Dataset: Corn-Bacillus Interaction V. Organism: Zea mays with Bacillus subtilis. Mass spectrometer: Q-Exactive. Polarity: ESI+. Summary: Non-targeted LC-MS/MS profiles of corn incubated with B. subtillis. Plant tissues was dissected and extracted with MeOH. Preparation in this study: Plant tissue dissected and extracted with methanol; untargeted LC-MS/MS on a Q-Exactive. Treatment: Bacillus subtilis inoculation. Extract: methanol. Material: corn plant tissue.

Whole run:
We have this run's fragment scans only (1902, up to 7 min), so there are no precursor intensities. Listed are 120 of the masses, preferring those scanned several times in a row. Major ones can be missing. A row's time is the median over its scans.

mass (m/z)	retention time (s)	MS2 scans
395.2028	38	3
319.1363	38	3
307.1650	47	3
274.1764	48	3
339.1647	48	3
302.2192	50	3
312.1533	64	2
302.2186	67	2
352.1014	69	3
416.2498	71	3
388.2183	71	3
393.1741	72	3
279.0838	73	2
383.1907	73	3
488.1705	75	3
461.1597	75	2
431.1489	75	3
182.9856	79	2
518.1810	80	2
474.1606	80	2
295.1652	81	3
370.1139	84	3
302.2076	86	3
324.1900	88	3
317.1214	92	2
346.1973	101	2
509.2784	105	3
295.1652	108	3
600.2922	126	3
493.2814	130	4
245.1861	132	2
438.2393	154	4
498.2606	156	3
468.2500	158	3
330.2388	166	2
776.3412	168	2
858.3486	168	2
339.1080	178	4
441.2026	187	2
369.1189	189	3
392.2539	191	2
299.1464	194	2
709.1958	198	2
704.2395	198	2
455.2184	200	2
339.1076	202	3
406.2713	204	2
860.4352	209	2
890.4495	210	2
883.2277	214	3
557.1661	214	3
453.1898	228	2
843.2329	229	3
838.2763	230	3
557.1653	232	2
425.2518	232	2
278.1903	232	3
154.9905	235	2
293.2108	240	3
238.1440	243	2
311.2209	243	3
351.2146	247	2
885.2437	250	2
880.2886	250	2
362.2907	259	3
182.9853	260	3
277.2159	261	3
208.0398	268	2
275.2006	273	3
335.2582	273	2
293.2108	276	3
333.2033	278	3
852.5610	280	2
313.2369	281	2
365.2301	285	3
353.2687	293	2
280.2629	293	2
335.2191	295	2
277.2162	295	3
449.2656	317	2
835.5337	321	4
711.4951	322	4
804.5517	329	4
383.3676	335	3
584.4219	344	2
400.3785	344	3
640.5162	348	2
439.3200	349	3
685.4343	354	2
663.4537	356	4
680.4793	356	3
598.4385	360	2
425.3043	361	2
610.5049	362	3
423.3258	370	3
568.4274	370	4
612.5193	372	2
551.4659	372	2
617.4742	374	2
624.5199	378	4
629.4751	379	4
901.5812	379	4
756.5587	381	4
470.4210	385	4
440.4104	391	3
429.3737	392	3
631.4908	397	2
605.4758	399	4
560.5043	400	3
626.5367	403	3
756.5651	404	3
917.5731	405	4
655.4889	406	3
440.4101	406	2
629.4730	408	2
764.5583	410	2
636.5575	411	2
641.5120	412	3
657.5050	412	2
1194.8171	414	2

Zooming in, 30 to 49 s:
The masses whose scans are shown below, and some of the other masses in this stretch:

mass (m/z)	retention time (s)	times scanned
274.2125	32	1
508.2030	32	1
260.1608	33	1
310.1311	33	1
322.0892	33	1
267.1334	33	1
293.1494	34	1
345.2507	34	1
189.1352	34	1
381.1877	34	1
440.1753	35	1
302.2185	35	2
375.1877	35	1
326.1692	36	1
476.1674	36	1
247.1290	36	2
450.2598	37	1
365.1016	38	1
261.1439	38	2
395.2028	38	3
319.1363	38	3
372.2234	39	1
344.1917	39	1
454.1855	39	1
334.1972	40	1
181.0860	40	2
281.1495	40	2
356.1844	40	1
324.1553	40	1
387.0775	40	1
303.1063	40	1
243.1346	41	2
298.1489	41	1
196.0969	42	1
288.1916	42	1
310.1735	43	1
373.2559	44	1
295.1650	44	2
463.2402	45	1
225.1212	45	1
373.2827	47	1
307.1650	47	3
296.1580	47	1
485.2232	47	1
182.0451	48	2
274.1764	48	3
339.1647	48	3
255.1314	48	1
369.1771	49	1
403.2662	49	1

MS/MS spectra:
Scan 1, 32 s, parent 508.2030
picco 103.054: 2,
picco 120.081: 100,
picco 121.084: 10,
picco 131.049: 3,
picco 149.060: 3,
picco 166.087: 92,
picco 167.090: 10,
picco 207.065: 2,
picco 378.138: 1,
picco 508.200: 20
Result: Best ion formula, uncertain: C21H34NO13+. Another ion of the same compound would help confirm this. (p = 0.56).
Annotated peaks: 508.200: C21H34NO13+ precursor | 166.087: C9H12NO2+ | 120.081: C8H10N+

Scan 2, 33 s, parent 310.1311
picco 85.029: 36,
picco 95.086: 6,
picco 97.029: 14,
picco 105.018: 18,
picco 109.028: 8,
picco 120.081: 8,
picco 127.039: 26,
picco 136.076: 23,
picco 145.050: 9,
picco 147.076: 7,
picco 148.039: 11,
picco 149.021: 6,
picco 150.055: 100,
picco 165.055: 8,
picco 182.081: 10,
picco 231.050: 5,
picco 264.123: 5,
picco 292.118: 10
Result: Low-mass fragments fit 120.081 C8H10N+, 105.018 C3H5O4+, 95.086 C7H11+, 85.029 C4H5O2+. Candidate ion formulas, none certain: C12H24NO6S+, score 0.34. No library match.

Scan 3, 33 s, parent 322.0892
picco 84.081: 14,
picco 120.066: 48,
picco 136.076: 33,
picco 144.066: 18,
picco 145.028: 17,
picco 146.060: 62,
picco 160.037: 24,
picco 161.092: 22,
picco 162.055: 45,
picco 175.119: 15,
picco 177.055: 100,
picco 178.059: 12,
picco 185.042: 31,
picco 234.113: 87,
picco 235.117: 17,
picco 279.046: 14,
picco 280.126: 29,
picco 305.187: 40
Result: Precursor loses C6H10O5 to 160.037. Low-mass fragments fit 144.066 C6H10NO3+, 120.066 C4H10NO3+, 84.081 C5H10N+. Candidate ion formulas, none certain: C13H17NNaO7+, score 0.08. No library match.

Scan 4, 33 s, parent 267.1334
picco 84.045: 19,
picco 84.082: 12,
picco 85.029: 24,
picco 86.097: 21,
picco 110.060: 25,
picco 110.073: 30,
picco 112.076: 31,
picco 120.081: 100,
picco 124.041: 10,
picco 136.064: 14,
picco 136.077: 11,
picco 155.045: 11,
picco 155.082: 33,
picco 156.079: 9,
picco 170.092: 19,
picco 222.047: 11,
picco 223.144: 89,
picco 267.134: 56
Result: Best ion formula, uncertain: C13H19N2O4+. This scan alone may not settle the call. (p = 0.73).
Annotated peaks: 267.134: C13H19N2O4+ precursor | 223.144: C12H19N2O2+ (CO2 lost) | 155.082: C7H11N2O2+ | 155.045: C6H7N2O3+ | 136.064: C7H8N2O+• | 120.081: C8H10N+ | 112.076: C6H10NO+ | 110.060: C6H8NO+ | 86.097: C5H12N+ | 85.029: C4H5O2+ | 84.082: C5H10N+ | 84.045: C4H6NO+

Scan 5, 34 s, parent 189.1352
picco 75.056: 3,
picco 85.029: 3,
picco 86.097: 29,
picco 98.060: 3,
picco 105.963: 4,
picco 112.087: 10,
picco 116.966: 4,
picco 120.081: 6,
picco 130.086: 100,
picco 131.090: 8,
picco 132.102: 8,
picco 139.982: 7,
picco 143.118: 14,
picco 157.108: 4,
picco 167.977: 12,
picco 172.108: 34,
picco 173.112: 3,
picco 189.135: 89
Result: Ion C7H17N4O2+, likely [M+H]+ of C7H16N4O2; structure open. (p = 0.87).
Annotated peaks: 189.135: C7H17N4O2+ precursor | 172.108: C7H14N3O2+ (NH3 lost) | 132.102: C6H14NO2+ (CH3N3 lost) | 130.086: C6H12NO2+ (CH5N3 lost) | 112.087: C5H10N3+ (C2H7NO2 lost) | 86.097: C5H12N+

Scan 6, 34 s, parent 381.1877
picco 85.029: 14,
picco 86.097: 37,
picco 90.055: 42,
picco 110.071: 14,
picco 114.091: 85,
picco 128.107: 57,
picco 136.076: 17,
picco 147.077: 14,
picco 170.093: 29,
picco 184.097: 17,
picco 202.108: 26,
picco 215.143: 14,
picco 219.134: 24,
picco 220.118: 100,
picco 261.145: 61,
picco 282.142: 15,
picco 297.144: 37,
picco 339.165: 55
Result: Ion C15H29N2O9+, likely [M+H]+ of C15H28N2O9; structure open. This scan alone may not settle the call. (p = 0.83).
Annotated peaks: 339.165: C14H27O9+ (CH2N2 lost) | 297.144: C14H21N2O5+ | 261.145: C11H21N2O5+ | 220.118: C9H18NO5+ | 219.134: C9H19N2O4+ | 202.108: C9H16NO4+ | 184.097: C9H14NO3+ | 147.077: C5H11N2O3+ | 136.076: C8H10NO+ | 128.107: C7H14NO+ | 114.091: C6H12NO+ | 90.055: C3H8NO2+ | 86.097: C5H12N+ | 85.029: C4H5O2+

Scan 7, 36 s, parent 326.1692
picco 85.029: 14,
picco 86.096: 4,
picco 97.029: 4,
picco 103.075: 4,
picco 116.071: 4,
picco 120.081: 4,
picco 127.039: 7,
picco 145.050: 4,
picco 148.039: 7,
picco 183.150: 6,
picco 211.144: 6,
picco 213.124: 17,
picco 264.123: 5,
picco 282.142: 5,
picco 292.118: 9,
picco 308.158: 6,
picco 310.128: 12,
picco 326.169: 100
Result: Low-mass fragments fit 127.039 C6H7O3+, 120.081 C8H10N+, 116.071 C5H10NO2+, 97.029 C5H5O2+, 86.096 C5H12N+, 85.029 C4H5O2+. Possible markers: 120.081 (phenylalanine immonium), 86.096 (leucine or isoleucine immonium). No formula scored well. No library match.

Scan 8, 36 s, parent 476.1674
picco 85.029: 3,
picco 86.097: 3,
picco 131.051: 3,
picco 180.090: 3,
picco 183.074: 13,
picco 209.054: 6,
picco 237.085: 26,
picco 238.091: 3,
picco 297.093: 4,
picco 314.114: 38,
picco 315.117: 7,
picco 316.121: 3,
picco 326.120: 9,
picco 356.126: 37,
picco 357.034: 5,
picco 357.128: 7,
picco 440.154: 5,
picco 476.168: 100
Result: Precursor loses C6H10O5 to 314.114. Low-mass fragments fit 86.097 C5H12N+, 85.029 C4H5O2+. No formula scored well. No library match.

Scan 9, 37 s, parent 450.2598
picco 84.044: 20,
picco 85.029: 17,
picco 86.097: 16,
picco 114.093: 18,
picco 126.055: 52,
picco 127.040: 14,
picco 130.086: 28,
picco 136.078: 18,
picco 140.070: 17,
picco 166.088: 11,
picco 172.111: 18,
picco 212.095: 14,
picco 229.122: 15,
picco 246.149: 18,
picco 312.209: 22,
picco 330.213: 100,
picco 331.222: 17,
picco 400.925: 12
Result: Low-mass fragments fit 86.097 C5H12N+, 85.029 C4H5O2+, 84.044 C4H6NO+. Possible markers: 86.097 (leucine or isoleucine immonium), 84.044 (glutamate or glutamine fragment). No formula scored well. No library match.

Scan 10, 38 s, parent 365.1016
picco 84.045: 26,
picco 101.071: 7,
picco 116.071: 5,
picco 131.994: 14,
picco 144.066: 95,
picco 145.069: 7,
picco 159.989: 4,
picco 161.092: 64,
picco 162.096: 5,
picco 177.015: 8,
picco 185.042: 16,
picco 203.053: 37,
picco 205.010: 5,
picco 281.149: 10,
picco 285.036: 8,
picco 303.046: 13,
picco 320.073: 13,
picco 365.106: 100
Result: Low-mass fragments fit 161.092 C6H13N2O3+, 144.066 C6H10NO3+, 116.071 C5H10NO2+, 101.071 C4H9N2O+, 84.045 C4H6NO+. Possible markers: 84.045 (glutamate or glutamine fragment). No formula scored well. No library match.

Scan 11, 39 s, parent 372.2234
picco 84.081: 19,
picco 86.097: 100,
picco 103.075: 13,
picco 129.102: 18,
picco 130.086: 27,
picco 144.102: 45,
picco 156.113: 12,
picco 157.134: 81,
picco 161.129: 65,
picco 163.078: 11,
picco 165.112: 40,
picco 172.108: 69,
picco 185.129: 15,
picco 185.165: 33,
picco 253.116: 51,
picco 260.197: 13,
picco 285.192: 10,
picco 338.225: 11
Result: Low-mass fragments fit 157.134 C8H17N2O+, 130.086 C6H12NO2+, 86.097 C5H12N+, 84.081 C5H10N+. Possible markers: 86.097 (leucine or isoleucine immonium), 84.081 (lysine or pipecolate immonium). No formula scored well. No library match.

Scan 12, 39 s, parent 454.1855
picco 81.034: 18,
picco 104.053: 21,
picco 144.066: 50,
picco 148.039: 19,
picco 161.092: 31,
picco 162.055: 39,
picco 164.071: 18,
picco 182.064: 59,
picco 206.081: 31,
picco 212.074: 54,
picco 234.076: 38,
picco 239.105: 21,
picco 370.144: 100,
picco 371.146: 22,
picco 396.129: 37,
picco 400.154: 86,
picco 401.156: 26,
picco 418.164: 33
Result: Precursor loses 2 H2O to 418.164, 3 H2O to 400.154. Low-mass fragments fit 161.092 C6H13N2O3+, 144.066 C6H10NO3+. No formula scored well. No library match.

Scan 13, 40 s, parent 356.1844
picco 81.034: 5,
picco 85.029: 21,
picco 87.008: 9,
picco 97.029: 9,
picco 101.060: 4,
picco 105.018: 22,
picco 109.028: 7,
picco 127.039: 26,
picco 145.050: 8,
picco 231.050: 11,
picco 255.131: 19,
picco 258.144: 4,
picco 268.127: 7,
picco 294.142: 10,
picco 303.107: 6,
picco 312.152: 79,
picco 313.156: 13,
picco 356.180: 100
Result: Low-mass fragments fit 105.018 C3H5O4+, 87.008 C3H3O3+, 85.029 C4H5O2+, 81.034 C5H5O+. No formula scored well. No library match.

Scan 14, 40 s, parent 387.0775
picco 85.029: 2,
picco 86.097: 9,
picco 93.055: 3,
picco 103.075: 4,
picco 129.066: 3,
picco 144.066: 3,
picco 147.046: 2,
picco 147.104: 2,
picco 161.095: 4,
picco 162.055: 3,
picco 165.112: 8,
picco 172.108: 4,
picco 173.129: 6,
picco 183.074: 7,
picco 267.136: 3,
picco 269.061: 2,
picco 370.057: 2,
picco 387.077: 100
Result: Low-mass fragments fit 144.066 C6H10NO3+, 129.066 C5H9N2O2+, 93.055 C3H9O3+, 86.097 C5H12N+, 85.029 C4H5O2+. Possible markers: 86.097 (leucine or isoleucine immonium). No formula scored well. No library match.

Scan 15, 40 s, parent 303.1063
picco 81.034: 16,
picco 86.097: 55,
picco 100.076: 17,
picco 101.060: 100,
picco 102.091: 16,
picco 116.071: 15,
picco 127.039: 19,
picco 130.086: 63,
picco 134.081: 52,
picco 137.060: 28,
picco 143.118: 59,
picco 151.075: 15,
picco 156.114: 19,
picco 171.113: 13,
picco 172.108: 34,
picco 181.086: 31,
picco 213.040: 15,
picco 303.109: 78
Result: Low-mass fragments fit 134.081 C5H12NO3+, 116.071 C5H10NO2+, 86.097 C5H12N+, 81.034 C5H5O+. Possible markers: 86.097 (leucine or isoleucine immonium). Candidate ion formulas, none certain: C12H16N4NaO4+, score 0.09. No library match.

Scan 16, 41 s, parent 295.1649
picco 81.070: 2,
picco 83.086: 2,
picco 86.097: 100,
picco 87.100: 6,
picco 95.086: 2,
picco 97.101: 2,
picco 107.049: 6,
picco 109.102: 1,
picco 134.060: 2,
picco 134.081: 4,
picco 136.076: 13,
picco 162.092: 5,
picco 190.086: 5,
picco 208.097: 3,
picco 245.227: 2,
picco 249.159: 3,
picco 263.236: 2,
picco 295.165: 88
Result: Best ion formula, uncertain: C15H23N2O4+. (p = 0.64).
Annotated peaks: 295.165: C15H23N2O4+ precursor | 190.086: C11H12NO2+ | 162.092: C10H12NO+ | 136.076: C8H10NO+ | 107.049: C7H7O+ | 86.097: C5H12N+
Structure candidates for C15H22N2O4 [M+H]+, most likely first: H-Leu-Tyr-OH, CC(C)CC(N)C(=O)NC(Cc1ccc(O)cc1)C(=O)O: 0.15 | Ile-Tyr, CCC(C)C(N)C(=O)NC(Cc1ccc(O)cc1)C(=O)O: 0.05 | something else: 0.80

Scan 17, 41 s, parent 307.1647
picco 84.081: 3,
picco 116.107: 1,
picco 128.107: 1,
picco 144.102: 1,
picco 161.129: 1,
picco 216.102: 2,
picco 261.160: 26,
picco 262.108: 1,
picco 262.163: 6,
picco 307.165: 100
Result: Best ion formula, uncertain: C16H23N2O4+. This scan alone may not settle the call. (p = 0.62).
Annotated peaks: 307.165: C16H23N2O4+ precursor | 261.160: C15H21N2O2+ (CH2O2 lost) | 216.102: C13H14NO2+ (C3H9NO2 lost) | 128.107: C7H14NO+ | 84.081: C5H10N+

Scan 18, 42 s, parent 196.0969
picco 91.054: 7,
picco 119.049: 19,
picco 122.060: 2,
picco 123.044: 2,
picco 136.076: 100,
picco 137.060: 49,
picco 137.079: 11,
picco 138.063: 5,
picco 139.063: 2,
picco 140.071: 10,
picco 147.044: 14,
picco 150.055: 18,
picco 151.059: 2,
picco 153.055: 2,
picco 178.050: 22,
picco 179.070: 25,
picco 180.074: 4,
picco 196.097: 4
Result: [M+H]+ of C10H13NO3. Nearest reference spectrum Tyrosine methyl ester, COC(=O)C(N)Cc1ccc(O)cc1; the fit is partial, so an isomer is as likely.
Annotated peaks: 196.097: C10H14NO3+ precursor | 179.070: C10H11O3+ (NH3 lost) | 147.044: C9H7O2+ | 137.060: C8H9O2+ (C2H5NO lost) | 136.076: C8H10NO+ (C2H4O2 lost) | 119.049: C8H7O+ (C2H7NO2 lost) | 91.054: C7H7+

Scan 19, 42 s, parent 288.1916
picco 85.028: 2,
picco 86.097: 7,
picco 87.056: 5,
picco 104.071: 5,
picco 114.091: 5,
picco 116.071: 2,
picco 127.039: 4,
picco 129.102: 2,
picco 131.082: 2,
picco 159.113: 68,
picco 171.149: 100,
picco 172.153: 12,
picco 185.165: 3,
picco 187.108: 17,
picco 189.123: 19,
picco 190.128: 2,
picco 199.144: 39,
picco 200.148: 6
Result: Ion C13H26N3O4+, likely [M+H]+ of C13H25N3O4; structure open. (p = 0.99).
Annotated peaks: 199.144: C10H19N2O2+ (C3H7NO2 lost) | 189.123: C8H17N2O3+ (C5H9NO lost) | 187.108: C8H15N2O3+ | 171.149: C9H19N2O+ | 159.113: C7H15N2O2+ | 114.091: C6H12NO+ | 104.071: C4H10NO2+ | 87.056: C3H7N2O+ | 86.097: C5H12N+

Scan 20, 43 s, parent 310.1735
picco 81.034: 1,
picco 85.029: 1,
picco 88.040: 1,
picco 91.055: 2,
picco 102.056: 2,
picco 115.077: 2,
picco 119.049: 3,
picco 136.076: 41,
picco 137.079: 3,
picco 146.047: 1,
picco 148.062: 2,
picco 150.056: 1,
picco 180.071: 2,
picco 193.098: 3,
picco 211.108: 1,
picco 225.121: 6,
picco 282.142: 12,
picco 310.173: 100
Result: Elutes with scan 19, and the two masses fit one molecule, C13H25N3O4, as [M+H]+ there and [M+Na]+ here. The ion is then C13H25N3NaO4+.
Annotated peaks: 310.173: C13H25N3NaO4+ precursor | 282.142: C11H21N3NaO4+ (C2H4 lost) | 225.121: C9H18N2NaO3+ (C4H7NO lost) | 193.098: C10H13N2O2+ | 136.076: C8H10NO+ | 119.049: C8H7O+ | 91.055: C7H7+

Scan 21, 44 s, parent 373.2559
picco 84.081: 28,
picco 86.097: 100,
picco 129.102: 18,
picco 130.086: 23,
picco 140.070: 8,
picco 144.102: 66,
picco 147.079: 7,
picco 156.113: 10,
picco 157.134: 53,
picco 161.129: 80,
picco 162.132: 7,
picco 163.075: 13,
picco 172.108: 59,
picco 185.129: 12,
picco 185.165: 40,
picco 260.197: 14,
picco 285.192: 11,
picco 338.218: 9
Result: Candidate ion formulas, none certain: C16H33N6O4+, score 0.61. If right, neutral C16H32N6O4, [M+H]+. If C16H33N6O4+: peaks explained: 338.218 C16H28N5O3+, 285.192 C13H25N4O3+, 260.197 C12H26N3O3+, 185.165 C10H21N2O+, 185.129 C9H17N2O2+, 172.108 C7H14N3O2+, 163.075 C10H11O2+, 161.129 C7H17N2O2+, 157.134 C8H17N2O+, 156.113 C7H14N3O+, 144.102 C7H14NO2+, 140.070 C7H10NO2+, 130.086 C6H12NO2+, 129.102 C6H13N2O+, 86.097 C5H12N+, 84.081 C5H10N+. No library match.

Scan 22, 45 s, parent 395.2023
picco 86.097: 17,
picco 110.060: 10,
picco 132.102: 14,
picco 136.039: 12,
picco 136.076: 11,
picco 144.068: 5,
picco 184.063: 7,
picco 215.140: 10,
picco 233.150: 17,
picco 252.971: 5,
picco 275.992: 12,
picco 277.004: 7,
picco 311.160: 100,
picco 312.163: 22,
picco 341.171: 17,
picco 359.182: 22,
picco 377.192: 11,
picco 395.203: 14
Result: Ion C16H31N2O9+, likely [M+H]+ of C16H30N2O9; structure open. (p = 0.85).
Annotated peaks: 395.203: C16H31N2O9+ precursor | 377.192: C16H29N2O8+ (H2O lost) | 359.182: C16H27N2O7+ (2 H2O lost) | 341.171: C16H25N2O6+ (3 H2O lost) | 311.160: C15H23N2O5+ | 233.150: C10H21N2O4+ | 215.140: C10H19N2O3+ | 136.076: C8H10NO+ | 136.039: C7H6NO2+ | 132.102: C6H14NO2+ | 110.060: C6H8NO+ | 86.097: C5H12N+

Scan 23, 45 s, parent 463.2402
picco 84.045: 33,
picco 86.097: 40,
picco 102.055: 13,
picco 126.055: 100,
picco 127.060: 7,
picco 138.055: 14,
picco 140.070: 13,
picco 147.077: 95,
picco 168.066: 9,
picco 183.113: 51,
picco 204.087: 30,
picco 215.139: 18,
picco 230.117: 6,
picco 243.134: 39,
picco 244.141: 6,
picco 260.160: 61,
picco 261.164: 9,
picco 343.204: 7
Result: Best ion formula, uncertain: C19H35N4O9+. (p = 0.59).
Annotated peaks: 260.160: C11H22N3O4+ | 243.134: C11H19N2O4+ | 230.117: C14H16NO2+ | 215.139: C10H19N2O3+ | 204.087: C8H14NO5+ | 183.113: C9H15N2O2+ | 168.066: C8H10NO3+ | 147.077: C5H11N2O3+ | 140.070: C7H10NO2+ | 138.055: C7H8NO2+ | 126.055: C6H8NO2+ | 102.055: C4H8NO2+ | 86.097: C5H12N+ | 84.045: C4H6NO+

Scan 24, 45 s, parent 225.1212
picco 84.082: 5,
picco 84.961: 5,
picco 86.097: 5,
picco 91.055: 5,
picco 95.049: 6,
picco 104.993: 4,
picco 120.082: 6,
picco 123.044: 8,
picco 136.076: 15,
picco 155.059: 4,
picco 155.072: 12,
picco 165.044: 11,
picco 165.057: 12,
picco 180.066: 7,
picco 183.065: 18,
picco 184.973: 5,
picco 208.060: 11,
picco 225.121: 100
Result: Ion formula C9H18N2NaO3+; adduct and structure open. Another ion of the same compound would help confirm this.

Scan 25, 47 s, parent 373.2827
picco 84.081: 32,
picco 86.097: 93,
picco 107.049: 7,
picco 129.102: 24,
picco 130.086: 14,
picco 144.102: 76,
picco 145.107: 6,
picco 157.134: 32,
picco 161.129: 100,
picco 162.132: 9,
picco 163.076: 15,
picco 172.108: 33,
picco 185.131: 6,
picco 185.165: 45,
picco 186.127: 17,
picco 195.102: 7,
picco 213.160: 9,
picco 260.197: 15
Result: [M+H]+ of C18H36N4O4; a weak lead is leucylisoleucyllysine, CCC(C)C(NC(=O)C(N)CC(C)C)C(=O)NC(CCCCN)C(=O)O or something close to it. (p = 0.50).
Annotated peaks: 260.197: C12H26N3O3+ | 213.160: C11H21N2O2+ | 195.102: C11H15O3+ | 185.165: C10H21N2O+ | 172.108: C7H14N3O2+ | 163.076: C10H11O2+ | 161.129: C7H17N2O2+ | 157.134: C8H17N2O+ | 144.102: C7H14NO2+ | 130.086: C6H12NO2+ | 129.102: C6H13N2O+ | 107.049: C7H7O+ | 86.097: C5H12N+ | 84.081: C5H10N+

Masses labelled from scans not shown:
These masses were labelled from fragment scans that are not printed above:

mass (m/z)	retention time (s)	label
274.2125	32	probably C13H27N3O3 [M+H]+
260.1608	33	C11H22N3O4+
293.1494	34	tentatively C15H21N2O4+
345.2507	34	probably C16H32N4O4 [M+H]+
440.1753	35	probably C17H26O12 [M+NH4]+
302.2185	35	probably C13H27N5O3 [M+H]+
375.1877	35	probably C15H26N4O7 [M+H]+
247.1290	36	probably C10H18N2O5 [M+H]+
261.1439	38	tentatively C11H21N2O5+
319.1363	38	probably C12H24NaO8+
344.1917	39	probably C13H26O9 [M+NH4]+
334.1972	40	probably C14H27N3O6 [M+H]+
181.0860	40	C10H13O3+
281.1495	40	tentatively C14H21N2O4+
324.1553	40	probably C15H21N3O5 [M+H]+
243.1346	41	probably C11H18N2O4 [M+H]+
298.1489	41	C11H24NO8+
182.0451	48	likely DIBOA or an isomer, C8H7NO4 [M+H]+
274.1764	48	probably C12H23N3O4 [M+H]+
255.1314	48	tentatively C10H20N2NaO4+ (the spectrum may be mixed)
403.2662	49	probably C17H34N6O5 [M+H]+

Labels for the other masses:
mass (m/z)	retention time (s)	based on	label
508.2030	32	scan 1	tentatively C21H34NO13+
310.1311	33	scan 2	unlabelled
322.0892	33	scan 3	unlabelled
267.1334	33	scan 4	tentatively C13H19N2O4+
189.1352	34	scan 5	probably C7H16N4O2 [M+H]+
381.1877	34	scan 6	probably C15H28N2O9 [M+H]+
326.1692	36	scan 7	unlabelled
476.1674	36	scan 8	unlabelled
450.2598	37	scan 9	unlabelled
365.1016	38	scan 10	unlabelled
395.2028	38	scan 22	probably C16H30N2O9 [M+H]+
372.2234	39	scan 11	unlabelled
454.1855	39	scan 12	unlabelled
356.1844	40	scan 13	unlabelled
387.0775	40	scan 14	unlabelled
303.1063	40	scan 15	unlabelled
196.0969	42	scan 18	tentatively Tyrosine methyl ester or an isomer, C10H13NO3 [M+H]+
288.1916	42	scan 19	probably C13H25N3O4 [M+H]+
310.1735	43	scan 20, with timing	probably [M+Na]+ of the molecule that gives 288.1916 (C13H25N3O4)
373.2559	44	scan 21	unlabelled
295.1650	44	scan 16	tentatively C15H23N2O4+
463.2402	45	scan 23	tentatively C19H35N4O9+
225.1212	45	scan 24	probably C9H18N2NaO3+
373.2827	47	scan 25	tentatively leucylisoleucyllysine or an isomer, C18H36N4O4 [M+H]+
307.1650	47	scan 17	tentatively C16H23N2O4+
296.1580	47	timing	probably [M+Na]+ of the molecule that gives 274.1764 (C12H23N3O4)
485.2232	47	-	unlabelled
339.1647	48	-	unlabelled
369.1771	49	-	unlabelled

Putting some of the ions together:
- At 42 s, 2 masses probably come from one molecule, C13H25N3O4: 288.1916 [M+H]+ and 310.1735 [M+Na]+.
- At 48 s, 2 masses probably come from one molecule, C12H23N3O4: 274.1764 [M+H]+ and 296.1580 [M+Na]+.